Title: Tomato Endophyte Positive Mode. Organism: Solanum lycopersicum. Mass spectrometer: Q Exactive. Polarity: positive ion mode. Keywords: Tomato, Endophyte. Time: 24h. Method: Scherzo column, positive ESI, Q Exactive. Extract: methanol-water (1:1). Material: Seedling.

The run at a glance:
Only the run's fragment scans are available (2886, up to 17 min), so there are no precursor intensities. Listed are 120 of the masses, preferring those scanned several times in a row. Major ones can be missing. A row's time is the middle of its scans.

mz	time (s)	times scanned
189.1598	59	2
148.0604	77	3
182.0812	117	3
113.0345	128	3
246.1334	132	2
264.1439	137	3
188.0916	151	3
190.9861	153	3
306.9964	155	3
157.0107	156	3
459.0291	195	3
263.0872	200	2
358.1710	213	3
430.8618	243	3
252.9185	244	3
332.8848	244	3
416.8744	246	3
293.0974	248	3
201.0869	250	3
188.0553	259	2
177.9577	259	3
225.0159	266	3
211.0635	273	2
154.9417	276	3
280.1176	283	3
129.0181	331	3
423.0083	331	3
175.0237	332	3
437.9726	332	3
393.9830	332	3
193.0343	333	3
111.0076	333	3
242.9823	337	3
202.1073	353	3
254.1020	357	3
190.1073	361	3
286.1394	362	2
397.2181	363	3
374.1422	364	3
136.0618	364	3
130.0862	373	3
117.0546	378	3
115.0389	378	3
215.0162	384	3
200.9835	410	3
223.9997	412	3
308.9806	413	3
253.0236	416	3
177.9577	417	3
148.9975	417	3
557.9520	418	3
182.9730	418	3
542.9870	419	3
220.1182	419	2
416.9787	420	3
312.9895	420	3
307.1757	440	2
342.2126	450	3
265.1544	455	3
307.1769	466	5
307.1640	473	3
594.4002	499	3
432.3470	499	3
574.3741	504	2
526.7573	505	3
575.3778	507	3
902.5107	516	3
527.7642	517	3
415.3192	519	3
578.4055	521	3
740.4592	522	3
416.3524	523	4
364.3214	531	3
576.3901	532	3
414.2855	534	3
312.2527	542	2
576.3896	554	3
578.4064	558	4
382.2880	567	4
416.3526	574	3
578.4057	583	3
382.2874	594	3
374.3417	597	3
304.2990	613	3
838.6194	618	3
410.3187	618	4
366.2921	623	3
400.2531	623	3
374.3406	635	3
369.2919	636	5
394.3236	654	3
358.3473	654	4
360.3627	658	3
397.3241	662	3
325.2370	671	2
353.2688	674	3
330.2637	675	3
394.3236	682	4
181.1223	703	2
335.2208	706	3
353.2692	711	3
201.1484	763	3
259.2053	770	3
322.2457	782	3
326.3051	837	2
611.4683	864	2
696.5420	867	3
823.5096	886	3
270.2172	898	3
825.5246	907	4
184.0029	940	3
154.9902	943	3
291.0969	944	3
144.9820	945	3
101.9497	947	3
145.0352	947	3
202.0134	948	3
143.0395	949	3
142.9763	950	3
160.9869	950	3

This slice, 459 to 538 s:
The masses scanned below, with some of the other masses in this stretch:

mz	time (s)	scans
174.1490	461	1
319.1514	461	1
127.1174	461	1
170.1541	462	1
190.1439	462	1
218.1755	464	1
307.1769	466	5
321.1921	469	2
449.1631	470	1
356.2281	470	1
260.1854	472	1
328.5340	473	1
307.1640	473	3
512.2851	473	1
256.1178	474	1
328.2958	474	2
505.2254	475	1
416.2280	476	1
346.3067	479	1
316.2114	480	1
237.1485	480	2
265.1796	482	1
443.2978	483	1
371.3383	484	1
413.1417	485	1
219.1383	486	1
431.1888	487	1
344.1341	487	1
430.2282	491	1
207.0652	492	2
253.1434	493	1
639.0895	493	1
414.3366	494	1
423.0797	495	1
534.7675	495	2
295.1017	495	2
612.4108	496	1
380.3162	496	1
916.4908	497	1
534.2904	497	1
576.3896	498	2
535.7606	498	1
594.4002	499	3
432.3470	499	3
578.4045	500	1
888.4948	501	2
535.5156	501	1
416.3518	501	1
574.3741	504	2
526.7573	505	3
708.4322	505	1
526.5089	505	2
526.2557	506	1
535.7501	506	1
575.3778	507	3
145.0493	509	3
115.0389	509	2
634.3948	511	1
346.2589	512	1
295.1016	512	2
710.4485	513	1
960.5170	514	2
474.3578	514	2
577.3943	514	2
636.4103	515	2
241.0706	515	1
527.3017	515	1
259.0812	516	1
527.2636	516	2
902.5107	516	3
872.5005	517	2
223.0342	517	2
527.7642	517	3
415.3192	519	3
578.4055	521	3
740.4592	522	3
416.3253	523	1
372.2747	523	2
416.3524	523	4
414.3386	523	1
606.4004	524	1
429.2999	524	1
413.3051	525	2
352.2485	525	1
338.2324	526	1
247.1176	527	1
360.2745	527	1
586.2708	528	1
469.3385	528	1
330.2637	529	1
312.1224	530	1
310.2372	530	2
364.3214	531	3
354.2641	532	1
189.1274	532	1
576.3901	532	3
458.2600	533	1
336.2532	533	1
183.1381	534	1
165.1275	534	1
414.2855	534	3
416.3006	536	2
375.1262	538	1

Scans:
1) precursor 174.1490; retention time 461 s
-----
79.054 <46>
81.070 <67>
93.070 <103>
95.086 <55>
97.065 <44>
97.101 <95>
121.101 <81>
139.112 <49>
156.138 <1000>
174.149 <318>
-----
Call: Ion formula C9H20NO2+; adduct and structure open.
Fragment ions:
174.149 precursor
156.138 C9H18NO+ (loss of H2O)
139.112 C9H15O+ (loss of H2O + NH3)
121.101 C9H13+ (loss of 2 H2O + NH3)
97.101 C7H13+ (loss of C2H7NO2)
97.065 C6H9O+
95.086 C7H11+
93.070 C7H9+
81.070 C6H9+
79.054 C6H7+

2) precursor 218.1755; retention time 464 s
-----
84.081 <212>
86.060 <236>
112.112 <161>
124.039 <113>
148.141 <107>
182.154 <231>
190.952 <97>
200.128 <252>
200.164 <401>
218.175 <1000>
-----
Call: Likely formula C11H23NO3 ([M+H]+, ion C11H24NO3+).
Possible structures for C11H23NO3 [M+H]+ (probability):
9-(2-hydroxyethylamino)nonanoic acid, O=C(O)CCCCCCCCNCCO, p=35%
8-(3-hydroxypropylamino)octanoic acid, O=C(O)CCCCCCCNCCCO, p=3%
none of these, p=62%
Fragment ions:
218.175 precursor
200.164 C11H22NO2+ (loss of H2O)
182.154 C11H20NO+ (loss of 2 H2O)
112.112 C7H14N+
86.060 C4H8NO+
84.081 C5H10N+

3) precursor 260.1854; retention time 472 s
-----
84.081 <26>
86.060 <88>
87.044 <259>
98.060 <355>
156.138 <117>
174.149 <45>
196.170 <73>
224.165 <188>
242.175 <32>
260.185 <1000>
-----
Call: Ion formula C13H26NO4+; adduct and structure open. Class: Carboxylic acids and derivatives.
Fragment ions:
260.185 precursor
242.175 C13H24NO3+ (loss of H2O)
224.165 C13H22NO2+ (loss of 2 H2O)
196.170 C12H22NO+ (loss of CH2O2 + H2O)
174.149 C9H20NO2+ (loss of C4H6O2)
156.138 C9H18NO+
98.060 C5H8NO+
87.044 C4H7O2+
86.060 C4H8NO+
84.081 C5H10N+

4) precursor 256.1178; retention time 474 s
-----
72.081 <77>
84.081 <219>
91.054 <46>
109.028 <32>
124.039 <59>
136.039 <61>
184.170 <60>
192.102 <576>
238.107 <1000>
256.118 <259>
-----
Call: Likely formula C12H17NO5 ([M+H]+, ion C12H18NO5+). Class: Carboxylic acids and derivatives.
Fragment ions:
256.118 precursor
238.107 C12H16NO4+ (loss of H2O)
192.102 C11H14NO2+ (loss of CH2O2 + H2O)
136.039 C7H6NO2+
124.039 C6H6NO2+
91.054 C7H7+
84.081 C5H10N+
72.081 C4H10N+

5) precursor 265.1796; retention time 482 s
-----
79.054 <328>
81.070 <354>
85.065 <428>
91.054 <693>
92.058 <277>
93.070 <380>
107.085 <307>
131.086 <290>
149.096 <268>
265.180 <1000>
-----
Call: Small ions: 131.086 C10H11+, 107.085 C8H11+, 93.070 C7H9+, 91.054 C7H7+, 85.065 C5H9O+, 81.070 C6H9+, 79.054 C6H7+. Often a marker: 91.054 (benzyl or tropylium); isomers are possible. Formula: undetermined. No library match.

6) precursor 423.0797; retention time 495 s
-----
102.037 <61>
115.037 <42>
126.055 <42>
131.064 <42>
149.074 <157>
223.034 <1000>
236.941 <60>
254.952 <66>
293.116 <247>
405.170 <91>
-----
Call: Best ion formula, uncertain: C10H26NaO12P2+. This ion alone may not settle the call.
Fragment ions:
223.034 C5H13NaO6P+
115.037 C3H8NaO3+

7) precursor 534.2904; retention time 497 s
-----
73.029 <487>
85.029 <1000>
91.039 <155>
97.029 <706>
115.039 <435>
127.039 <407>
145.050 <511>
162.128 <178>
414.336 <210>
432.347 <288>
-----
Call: Likely formula C25H40O11 ([M+NH4]+, ion C25H44NO11+).
Fragment ions:
162.128 C11H16N+
145.050 C6H9O4+
127.039 C6H7O3+
115.039 C5H7O3+
97.029 C5H5O2+
91.039 C3H7O3+
85.029 C4H5O2+
73.029 C3H5O2+

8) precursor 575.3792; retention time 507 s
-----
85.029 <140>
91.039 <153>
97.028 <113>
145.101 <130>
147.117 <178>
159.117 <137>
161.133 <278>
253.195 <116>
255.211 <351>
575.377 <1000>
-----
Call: Small ions: 161.133 C12H17+, 159.117 C12H15+, 147.117 C11H15+, 145.101 C11H13+, 97.028 C5H5O2+, 91.039 C3H7O3+, 85.029 C4H5O2+. Tentative formulas, best first: C31H51N4O6+ 0.17. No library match.

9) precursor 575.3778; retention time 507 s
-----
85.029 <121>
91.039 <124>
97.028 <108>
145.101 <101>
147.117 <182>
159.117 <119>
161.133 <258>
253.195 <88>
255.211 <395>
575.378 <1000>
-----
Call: Small ions: 161.133 C12H17+, 159.117 C12H15+, 147.117 C11H15+, 145.101 C11H13+, 97.028 C5H5O2+, 91.039 C3H7O3+, 85.029 C4H5O2+. Formula: undetermined. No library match.

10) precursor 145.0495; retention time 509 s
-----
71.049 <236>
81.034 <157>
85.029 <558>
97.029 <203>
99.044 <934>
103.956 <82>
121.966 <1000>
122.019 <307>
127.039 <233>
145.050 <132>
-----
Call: Ion formula C6H9O4+; adduct and structure open. May be an in-source fragment.
Fragment ions:
145.050 precursor
127.039 C6H7O3+ (loss of H2O)
99.044 C5H7O2+ (loss of CH2O2)
97.029 C5H5O2+ (loss of CH4O2)
85.029 C4H5O2+ (loss of C2H4O2)
81.034 C5H5O+ (loss of CH2O2 + H2O)
71.049 C4H7O+ (loss of C2H2O3)

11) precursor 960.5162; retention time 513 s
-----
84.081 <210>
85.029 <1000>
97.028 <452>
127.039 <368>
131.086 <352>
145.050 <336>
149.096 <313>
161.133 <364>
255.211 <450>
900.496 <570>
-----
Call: Likely formula C47H77NO19 ([M+H]+, ion C47H78NO19+). Class: Steroids and steroid derivatives.
Possible structures for C47H77NO19 [M+H]+ (probability):
CC(=O)OC1CC(C)CNC12OC1CC3C4CCC5CC(OC6OC(CO)C(OC7OC(CO)C(O)C(O)C7OC7OC(CO)C(O)C(O)C7O)C(O)C6O)CCC5(C)C4CCC3(C)C1C2C (in silico), p=12%
CC(=O)OC1CC(C)CNC12OC1CC3C4CCC5CC(OC6OC(CO)C(O)C(OC7OC(CO)C(O)C(O)C7O)C6OC6OC(CO)C(O)C(O)C6O)CCC5(C)C4CCC3(C)C1C2C (in silico), p=4%
none of these, p=84%
Fragment ions:
900.496 C45H74NO17+ (loss of C2H4O2)
255.211 C19H27+
161.133 C12H17+
149.096 C10H13O+
145.050 C6H9O4+
131.086 C10H11+
127.039 C6H7O3+
97.028 C5H5O2+
85.029 C4H5O2+
84.081 C5H10N+

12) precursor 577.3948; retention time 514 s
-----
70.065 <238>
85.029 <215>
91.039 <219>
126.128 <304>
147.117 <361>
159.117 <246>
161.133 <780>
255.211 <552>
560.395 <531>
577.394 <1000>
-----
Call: Likely formula C33H53NO7 ([M+H]+, ion C33H54NO7+). Class: Steroids and steroid derivatives. What was isolated is the M+1 isotope of that ion.

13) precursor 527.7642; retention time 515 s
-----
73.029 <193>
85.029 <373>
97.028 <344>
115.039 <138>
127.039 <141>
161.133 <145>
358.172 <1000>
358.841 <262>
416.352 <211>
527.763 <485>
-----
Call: Small ions: 161.133 C12H17+, 127.039 C6H7O3+, 115.039 C5H7O3+, 97.028 C5H5O2+, 85.029 C4H5O2+, 73.029 C3H5O2+. Formula: undetermined. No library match.

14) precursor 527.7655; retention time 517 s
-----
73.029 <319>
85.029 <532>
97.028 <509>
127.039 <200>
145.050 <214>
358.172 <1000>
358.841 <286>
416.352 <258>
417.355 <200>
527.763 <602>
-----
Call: Small ions: 127.039 C6H7O3+, 97.028 C5H5O2+, 85.029 C4H5O2+, 73.029 C3H5O2+. Formula: undetermined. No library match.

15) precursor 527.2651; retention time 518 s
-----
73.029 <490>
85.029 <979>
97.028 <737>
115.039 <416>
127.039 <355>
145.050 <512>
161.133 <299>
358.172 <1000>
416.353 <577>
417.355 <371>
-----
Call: Small ions: 161.133 C12H17+, 127.039 C6H7O3+, 115.039 C5H7O3+, 97.028 C5H5O2+, 85.029 C4H5O2+, 73.029 C3H5O2+. Formula: undetermined. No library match.

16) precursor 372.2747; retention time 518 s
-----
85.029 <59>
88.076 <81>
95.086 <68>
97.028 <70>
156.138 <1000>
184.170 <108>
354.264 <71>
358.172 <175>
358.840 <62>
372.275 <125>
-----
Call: Best ion formula, uncertain: C20H38NO5+.
Fragment ions:
372.275 precursor
354.264 C20H36NO4+ (loss of H2O)
184.170 C11H22NO+
156.138 C9H18NO+
97.028 C5H5O2+
95.086 C7H11+
88.076 C4H10NO+
85.029 C4H5O2+

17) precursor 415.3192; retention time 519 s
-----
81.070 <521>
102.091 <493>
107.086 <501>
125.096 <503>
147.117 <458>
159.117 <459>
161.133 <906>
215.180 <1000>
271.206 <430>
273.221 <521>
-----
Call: Small ions: 161.133 C12H17+, 159.117 C12H15+, 147.117 C11H15+, 125.096 C8H13O+, 107.086 C8H11+, 102.091 C5H12NO+, 81.070 C6H9+. Formula: undetermined. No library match.

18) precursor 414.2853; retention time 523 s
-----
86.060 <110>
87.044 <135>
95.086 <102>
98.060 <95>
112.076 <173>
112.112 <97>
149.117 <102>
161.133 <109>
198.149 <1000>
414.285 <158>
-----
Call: Best ion formula, uncertain: C22H40NO6+.
Fragment ions:
414.285 precursor
198.149 C11H20NO2+
161.133 C12H17+
149.117 C7H17O3+
112.112 C7H14N+
112.076 C6H10NO+
98.060 C5H8NO+
95.086 C7H11+
87.044 C4H7O2+
86.060 C4H8NO+

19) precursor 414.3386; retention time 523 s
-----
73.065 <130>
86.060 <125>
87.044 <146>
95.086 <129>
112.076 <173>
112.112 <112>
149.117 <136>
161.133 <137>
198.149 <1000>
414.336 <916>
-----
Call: Best ion formula, uncertain: C27H44NO2+. Class: Steroids and steroid derivatives. This scan alone may not settle the call.
Possible structures for C27H43NO2 [M+H]+ (probability):
CC1C=CC2(NC1)OC1CC3C4CCC5CC(O)CCC5(C)C4CCC3(C)C1C2C (in silico), p=7%
CC1CNC2=C(C1)OC1CC3C4CCC5CC(O)CCC5(C)C4CCC3(C)C1C2C, p=4%
none of these, p=89%
Fragment ions:
414.336 precursor
198.149 C11H20NO2+
161.133 C12H17+
112.112 C7H14N+
112.076 C6H10NO+
95.086 C7H11+
87.044 C4H7O2+
86.060 C4H8NO+
73.065 C4H9O+

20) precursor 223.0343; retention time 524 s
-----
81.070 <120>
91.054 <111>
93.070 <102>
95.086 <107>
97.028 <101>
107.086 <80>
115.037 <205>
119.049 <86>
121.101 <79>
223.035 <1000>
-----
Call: Best ion formula, uncertain: C5H13NaO6P+. This scan alone may not settle the call.

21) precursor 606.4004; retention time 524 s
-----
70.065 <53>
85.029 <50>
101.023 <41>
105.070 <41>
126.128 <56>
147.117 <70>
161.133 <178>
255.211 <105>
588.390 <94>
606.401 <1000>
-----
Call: Likely formula C34H55NO8 ([M+H]+, ion C34H56NO8+). Class: Steroids and steroid derivatives.
Fragment ions:
606.401 precursor
588.390 C34H54NO7+ (loss of H2O)
255.211 C19H27+
161.133 C12H17+
147.117 C11H15+
126.128 C8H16N+
105.070 C8H9+
101.023 C4H5O3+
85.029 C4H5O2+
70.065 C4H8N+

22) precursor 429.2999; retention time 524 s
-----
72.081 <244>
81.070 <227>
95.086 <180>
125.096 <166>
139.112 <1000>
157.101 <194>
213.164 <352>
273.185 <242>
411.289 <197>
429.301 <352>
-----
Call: Level 4: C27H41O4+.
Fragment ions:
429.301 precursor
411.289 C27H39O3+ (loss of H2O)
273.185 C18H25O2+
213.164 C16H21+
157.101 C12H13+
139.112 C9H15O+
125.096 C8H13O+
95.086 C7H11+
81.070 C6H9+

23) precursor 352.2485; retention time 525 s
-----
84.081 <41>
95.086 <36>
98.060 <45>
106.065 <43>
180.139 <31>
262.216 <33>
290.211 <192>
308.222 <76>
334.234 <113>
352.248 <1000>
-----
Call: Ion formula C20H34NO4+; adduct and structure open.
Fragment ions:
352.248 precursor
308.222 C18H30NO3+ (loss of C2H4O)
290.211 C18H28NO2+ (loss of C2H6O2)
262.216 C17H28NO+ (loss of C3H6O3)
180.139 C11H18NO+
106.065 C7H8N+
98.060 C5H8NO+
95.086 C7H11+
84.081 C5H10N+

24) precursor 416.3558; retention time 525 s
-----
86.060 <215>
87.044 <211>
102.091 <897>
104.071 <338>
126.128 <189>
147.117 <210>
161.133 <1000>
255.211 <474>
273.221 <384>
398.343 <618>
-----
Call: Small ions: 161.133 C12H17+, 147.117 C11H15+, 126.128 C8H16N+, 104.071 C4H10NO2+, 102.091 C5H12NO+, 87.044 C4H7O2+, 86.060 C4H8NO+. Formula: undetermined. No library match.

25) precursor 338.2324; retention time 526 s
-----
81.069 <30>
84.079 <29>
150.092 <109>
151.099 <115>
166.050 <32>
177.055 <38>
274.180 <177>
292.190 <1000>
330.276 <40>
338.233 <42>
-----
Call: Likely formula C19H31NO4 ([M+H]+, ion C19H32NO4+).
Fragment ions:
338.233 precursor
292.190 C17H26NO3+ (loss of C2H6O)
274.180 C17H24NO2+
151.099 C9H13NO+•
150.092 C9H12NO+

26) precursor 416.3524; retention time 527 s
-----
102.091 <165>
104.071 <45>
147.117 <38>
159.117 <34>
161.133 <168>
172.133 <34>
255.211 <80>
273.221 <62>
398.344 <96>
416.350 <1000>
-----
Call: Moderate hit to Tomatidine, CC1CCC2(NC1)OC1CC3C4CCC5CC(O)CCC5(C)C4CCC3(C)C1C2C; C27H45NO2 as [M+H]+. The formula is firmer than the structure. Belongs to Lipids and lipid-like molecules > Steroids and steroid derivatives.
Fragment ions:
416.350 precursor
398.344 C27H44NO+ (loss of H2O)
273.221 C19H29O+
255.211 C19H27+
161.133 C12H17+
159.117 C12H15+
147.117 C11H15+

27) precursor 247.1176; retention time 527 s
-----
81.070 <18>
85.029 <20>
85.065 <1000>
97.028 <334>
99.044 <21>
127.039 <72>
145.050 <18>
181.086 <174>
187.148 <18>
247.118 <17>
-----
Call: Ion formula C11H19O6+; adduct and structure open.
Fragment ions:
247.118 precursor
181.086 C10H13O3+
127.039 C6H7O3+
97.028 C5H5O2+
85.065 C5H9O+

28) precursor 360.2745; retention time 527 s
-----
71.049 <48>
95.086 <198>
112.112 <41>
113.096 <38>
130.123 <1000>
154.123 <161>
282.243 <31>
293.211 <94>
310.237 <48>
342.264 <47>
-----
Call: Likely formula C19H37NO5 ([M+H]+, ion C19H38NO5+).
Fragment ions:
342.264 C19H36NO4+ (loss of H2O)
310.237 C18H32NO3+
293.211 C18H29O3+
154.123 C9H16NO+
130.123 C7H16NO+
112.112 C7H14N+
95.086 C7H11+
71.049 C4H7O+

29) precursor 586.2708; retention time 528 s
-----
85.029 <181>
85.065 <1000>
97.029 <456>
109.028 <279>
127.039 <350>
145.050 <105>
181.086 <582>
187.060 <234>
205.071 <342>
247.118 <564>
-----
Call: Likely formula C24H40O15 ([M+NH4]+, ion C24H44NO15+).
Fragment ions:
247.118 C11H19O6+
205.071 C8H13O6+
187.060 C8H11O5+
181.086 C10H13O3+
145.050 C6H9O4+
127.039 C6H7O3+
109.028 C6H5O2+
97.029 C5H5O2+
85.065 C5H9O+
85.029 C4H5O2+

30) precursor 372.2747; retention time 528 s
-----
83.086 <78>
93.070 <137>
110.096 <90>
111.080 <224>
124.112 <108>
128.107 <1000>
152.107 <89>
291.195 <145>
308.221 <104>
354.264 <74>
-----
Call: Likely formula C20H37NO5 ([M+H]+, ion C20H38NO5+).
Fragment ions:
354.264 C20H36NO4+ (loss of H2O)
308.221 C18H30NO3+
291.195 C18H27O3+
152.107 C9H14NO+
128.107 C7H14NO+
124.112 C8H14N+
111.080 C7H11O+
110.096 C7H12N+
93.070 C7H9+
83.086 C6H11+

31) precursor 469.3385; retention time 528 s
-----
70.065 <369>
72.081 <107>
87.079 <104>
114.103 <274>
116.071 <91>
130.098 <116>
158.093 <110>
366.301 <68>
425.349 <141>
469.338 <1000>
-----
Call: Ion formula C24H45N4O5+; adduct and structure open.
Fragment ions:
469.338 precursor
425.349 C23H45N4O3+ (loss of CO2)
366.301 C22H40NO3+
158.093 C6H12N3O2+
130.098 C5H12N3O+
116.071 C5H10NO2+
114.103 C5H12N3+
72.081 C4H10N+
70.065 C4H8N+

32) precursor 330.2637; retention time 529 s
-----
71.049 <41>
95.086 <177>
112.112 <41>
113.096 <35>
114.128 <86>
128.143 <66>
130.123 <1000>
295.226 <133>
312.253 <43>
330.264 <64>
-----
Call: Ion formula C18H36NO4+; adduct and structure open.
Fragment ions:
330.264 precursor
312.253 C18H34NO3+ (loss of H2O)
295.226 C18H31O3+ (loss of H2O + NH3)
130.123 C7H16NO+
128.143 C8H18N+
114.128 C7H16N+
112.112 C7H14N+
95.086 C7H11+
71.049 C4H7O+

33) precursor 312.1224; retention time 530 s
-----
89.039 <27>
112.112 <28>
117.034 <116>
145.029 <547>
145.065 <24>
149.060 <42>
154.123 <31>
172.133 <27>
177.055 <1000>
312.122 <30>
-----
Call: Ion formula C18H18NO4+; adduct and structure open.
Fragment ions:
312.122 precursor
177.055 C10H9O3+
149.060 C9H9O2+
145.029 C9H5O2+
117.034 C8H5O+

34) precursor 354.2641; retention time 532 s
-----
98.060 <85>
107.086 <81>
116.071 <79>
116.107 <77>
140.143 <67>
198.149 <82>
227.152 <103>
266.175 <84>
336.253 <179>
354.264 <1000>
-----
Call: Ion formula C20H36NO4+; adduct and structure open.
Fragment ions:
354.264 precursor
336.253 C20H34NO3+ (loss of H2O)
266.175 C15H24NO3+ (loss of C5H12O)
198.149 C11H20NO2+
140.143 C9H18N+
116.107 C6H14NO+
116.071 C5H10NO2+
107.086 C8H11+
98.060 C5H8NO+

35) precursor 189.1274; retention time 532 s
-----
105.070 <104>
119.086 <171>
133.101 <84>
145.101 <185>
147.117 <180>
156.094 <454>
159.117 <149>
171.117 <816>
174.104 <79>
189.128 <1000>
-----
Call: Ion formula C13H17O+; adduct and structure open.
Fragment ions:
189.128 precursor
171.117 C13H15+ (loss of H2O)
159.117 C12H15+ (loss of CH2O)
156.094 C12H12+•
147.117 C11H15+ (loss of C2H2O)
145.101 C11H13+ (loss of C2H4O)
133.101 C10H13+ (loss of C3H4O)
119.086 C9H11+ (loss of C4H6O)
105.070 C8H9+ (loss of C5H8O)

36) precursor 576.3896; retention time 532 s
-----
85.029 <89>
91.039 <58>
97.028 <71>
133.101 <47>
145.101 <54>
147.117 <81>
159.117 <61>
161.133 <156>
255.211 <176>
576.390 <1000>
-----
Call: Likely formula C33H53NO7 ([M+H]+, ion C33H54NO7+). Class: Steroids and steroid derivatives.
Fragment ions:
576.390 precursor
255.211 C19H27+
161.133 C12H17+
159.117 C12H15+
147.117 C11H15+
145.101 C11H13+
133.101 C10H13+
97.028 C5H5O2+
91.039 C3H7O3+
85.029 C4H5O2+

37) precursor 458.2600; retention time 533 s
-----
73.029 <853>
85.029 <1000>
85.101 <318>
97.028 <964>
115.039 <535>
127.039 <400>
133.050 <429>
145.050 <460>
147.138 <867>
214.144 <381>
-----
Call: Ion formula C19H40NO11+; adduct and structure open. Class: Organooxygen compounds.
Fragment ions:
214.144 C11H20NO3+
147.138 C8H19O2+
145.050 C6H9O4+
133.050 C5H9O4+
127.039 C6H7O3+
115.039 C5H7O3+
97.028 C5H5O2+
85.101 C6H13+
85.029 C4H5O2+
73.029 C3H5O2+

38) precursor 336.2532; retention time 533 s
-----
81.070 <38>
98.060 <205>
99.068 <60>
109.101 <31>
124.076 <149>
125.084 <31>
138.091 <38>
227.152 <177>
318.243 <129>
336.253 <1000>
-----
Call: Ion formula C20H34NO3+; adduct and structure open.
Fragment ions:
336.253 precursor
318.243 C20H32NO2+ (loss of H2O)
138.091 C8H12NO+
124.076 C7H10NO+
109.101 C8H13+
98.060 C5H8NO+
81.070 C6H9+

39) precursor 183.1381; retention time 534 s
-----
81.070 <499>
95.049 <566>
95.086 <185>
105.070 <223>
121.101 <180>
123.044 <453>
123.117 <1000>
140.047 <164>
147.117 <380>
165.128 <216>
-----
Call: Ion formula C11H19O2+; adduct and structure open.
Possible structures (probability):
6-(3-hexenyl)tetrahydro-2H-pyran-2-one, CCC=CCCC1CCCC(=O)O1 as [M+H]+, p=11%
CC(O)CCCCCC1CCC(=O)O1 as [M+H-H2O]+ (in silico), p=8%
4-Hydroxy-4-methyl-7-decenoic acid gamma-lactone, CCC=CCCC1(C)CCC(=O)O1 as [M+H]+, p=3%
none of these, p=78%
Fragment ions:
165.128 C11H17O+ (loss of H2O)
147.117 C11H15+ (loss of 2 H2O)
123.117 C9H15+ (loss of C2H4O2)
121.101 C9H13+ (loss of C2H6O2)
105.070 C8H9+
95.086 C7H11+ (loss of C4H8O2)
95.049 C6H7O+ (loss of C5H12O)
81.070 C6H9+

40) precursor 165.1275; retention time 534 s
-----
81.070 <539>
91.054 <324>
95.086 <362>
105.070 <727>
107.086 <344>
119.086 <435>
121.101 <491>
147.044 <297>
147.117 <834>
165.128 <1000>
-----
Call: Ion formula C11H17O+; adduct and structure open. Class: Organooxygen compounds.
Fragment ions:
165.128 precursor
147.117 C11H15+ (loss of H2O)
121.101 C9H13+ (loss of C2H4O)
119.086 C9H11+ (loss of C2H6O)
107.086 C8H11+ (loss of C3H6O)
105.070 C8H9+ (loss of C3H8O)
95.086 C7H11+ (loss of C4H6O)
91.054 C7H7+ (loss of C4H10O)
81.070 C6H9+ (loss of C5H8O)

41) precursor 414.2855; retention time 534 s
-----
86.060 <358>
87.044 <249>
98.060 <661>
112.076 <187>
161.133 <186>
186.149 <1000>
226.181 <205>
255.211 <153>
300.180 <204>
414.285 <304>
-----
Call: Best ion formula, uncertain: C22H40NO6+.
Fragment ions:
414.285 precursor
300.180 C15H26NO5+
255.211 C19H27+
226.181 C13H24NO2+
186.149 C10H20NO2+
161.133 C12H17+
112.076 C6H10NO+
98.060 C5H8NO+
87.044 C4H7O2+
86.060 C4H8NO+

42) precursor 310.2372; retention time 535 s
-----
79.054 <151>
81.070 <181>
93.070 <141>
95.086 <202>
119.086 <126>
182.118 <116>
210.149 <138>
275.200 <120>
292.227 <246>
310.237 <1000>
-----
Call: Ion formula C18H32NO3+; adduct and structure open.
Fragment ions:
310.237 precursor
292.227 C18H30NO2+ (loss of H2O)
275.200 C18H27O2+ (loss of H2O + NH3)
210.149 C12H20NO2+
182.118 C10H16NO2+
119.086 C9H11+
95.086 C7H11+
93.070 C7H9+
81.070 C6H9+
79.054 C6H7+

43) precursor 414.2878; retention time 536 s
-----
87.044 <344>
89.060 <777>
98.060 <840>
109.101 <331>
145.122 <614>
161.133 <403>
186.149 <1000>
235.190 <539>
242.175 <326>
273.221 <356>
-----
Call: Small ions: 161.133 C12H17+, 145.122 C8H17O2+, 109.101 C8H13+, 98.060 C5H8NO+, 89.060 C4H9O2+, 87.044 C4H7O2+. Often a marker: 89.060 (polyethylene glycol unit); isomers are possible. Formula: undetermined. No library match.

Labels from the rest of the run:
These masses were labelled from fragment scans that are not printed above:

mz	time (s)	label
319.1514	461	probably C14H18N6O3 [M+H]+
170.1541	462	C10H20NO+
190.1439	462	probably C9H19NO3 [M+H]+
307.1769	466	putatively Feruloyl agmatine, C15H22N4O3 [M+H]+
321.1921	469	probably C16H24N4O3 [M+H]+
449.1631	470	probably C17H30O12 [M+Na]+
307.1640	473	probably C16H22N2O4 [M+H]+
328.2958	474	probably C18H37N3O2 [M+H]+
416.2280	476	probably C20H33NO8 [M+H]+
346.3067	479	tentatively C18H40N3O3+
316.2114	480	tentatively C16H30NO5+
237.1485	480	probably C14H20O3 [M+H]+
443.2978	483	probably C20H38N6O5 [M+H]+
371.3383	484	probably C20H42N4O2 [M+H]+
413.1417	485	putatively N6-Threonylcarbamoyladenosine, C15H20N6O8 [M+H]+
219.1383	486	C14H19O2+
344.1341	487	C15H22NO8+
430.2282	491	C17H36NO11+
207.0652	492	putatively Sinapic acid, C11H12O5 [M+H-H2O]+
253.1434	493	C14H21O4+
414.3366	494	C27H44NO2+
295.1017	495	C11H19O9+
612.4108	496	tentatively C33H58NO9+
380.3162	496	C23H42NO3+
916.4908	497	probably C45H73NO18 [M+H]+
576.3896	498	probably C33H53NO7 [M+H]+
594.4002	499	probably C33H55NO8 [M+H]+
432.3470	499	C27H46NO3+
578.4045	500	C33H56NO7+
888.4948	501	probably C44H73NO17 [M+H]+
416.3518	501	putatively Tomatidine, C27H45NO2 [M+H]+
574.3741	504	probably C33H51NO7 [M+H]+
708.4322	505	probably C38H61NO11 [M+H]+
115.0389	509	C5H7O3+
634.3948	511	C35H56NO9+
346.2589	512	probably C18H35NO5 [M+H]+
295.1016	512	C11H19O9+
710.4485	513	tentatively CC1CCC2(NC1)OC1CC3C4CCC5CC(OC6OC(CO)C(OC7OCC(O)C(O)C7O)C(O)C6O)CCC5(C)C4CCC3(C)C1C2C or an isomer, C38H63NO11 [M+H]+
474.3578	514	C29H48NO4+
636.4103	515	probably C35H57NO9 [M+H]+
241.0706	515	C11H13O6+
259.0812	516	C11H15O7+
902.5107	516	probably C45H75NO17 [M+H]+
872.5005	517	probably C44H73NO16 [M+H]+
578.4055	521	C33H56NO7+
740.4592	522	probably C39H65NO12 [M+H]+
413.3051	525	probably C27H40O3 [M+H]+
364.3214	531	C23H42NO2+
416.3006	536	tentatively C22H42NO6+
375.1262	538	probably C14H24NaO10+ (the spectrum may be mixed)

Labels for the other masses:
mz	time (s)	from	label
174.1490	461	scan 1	C9H20NO2+
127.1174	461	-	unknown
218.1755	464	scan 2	probably C11H23NO3 [M+H]+
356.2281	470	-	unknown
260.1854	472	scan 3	C13H26NO4+
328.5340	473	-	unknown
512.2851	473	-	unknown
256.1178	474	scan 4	probably C12H17NO5 [M+H]+
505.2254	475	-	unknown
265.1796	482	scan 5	unknown
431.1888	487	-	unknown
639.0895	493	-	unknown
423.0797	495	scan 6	tentatively C10H26NaO12P2+
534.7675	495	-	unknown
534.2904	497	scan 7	probably C25H40O11 [M+NH4]+
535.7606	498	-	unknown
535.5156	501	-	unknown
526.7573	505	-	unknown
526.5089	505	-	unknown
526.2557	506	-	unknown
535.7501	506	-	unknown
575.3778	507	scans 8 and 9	unknown
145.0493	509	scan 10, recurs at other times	C6H9O4+ (perhaps background, or a peak's tail)
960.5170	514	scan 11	probably C47H77NO19 [M+H]+
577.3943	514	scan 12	perhaps an isotope peak of C33H54NO7+
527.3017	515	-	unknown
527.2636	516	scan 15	unknown
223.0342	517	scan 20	tentatively C5H13NaO6P+
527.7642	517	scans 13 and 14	unknown
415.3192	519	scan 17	unknown
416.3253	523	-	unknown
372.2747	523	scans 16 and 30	probably C20H37NO5 [M+H]+
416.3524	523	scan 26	tentatively Tomatidine or an isomer, C27H45NO2 [M+H]+
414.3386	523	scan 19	tentatively C27H44NO2+
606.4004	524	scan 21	probably C34H55NO8 [M+H]+
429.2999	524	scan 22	C27H41O4+
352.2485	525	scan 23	C20H34NO4+
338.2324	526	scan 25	probably C19H31NO4 [M+H]+
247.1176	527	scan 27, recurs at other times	C11H19O6+ (perhaps background, or a peak's tail)
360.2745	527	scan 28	probably C19H37NO5 [M+H]+
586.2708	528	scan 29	probably C24H40O15 [M+NH4]+
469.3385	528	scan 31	C24H45N4O5+
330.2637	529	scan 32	C18H36NO4+
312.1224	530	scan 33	C18H18NO4+
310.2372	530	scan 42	C18H32NO3+
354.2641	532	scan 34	C20H36NO4+
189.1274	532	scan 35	C13H17O+
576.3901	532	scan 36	probably C33H53NO7 [M+H]+
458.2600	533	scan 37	C19H40NO11+
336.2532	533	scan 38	C20H34NO3+
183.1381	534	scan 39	C11H19O2+
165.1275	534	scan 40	C11H17O+
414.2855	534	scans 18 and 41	tentatively C22H40NO6+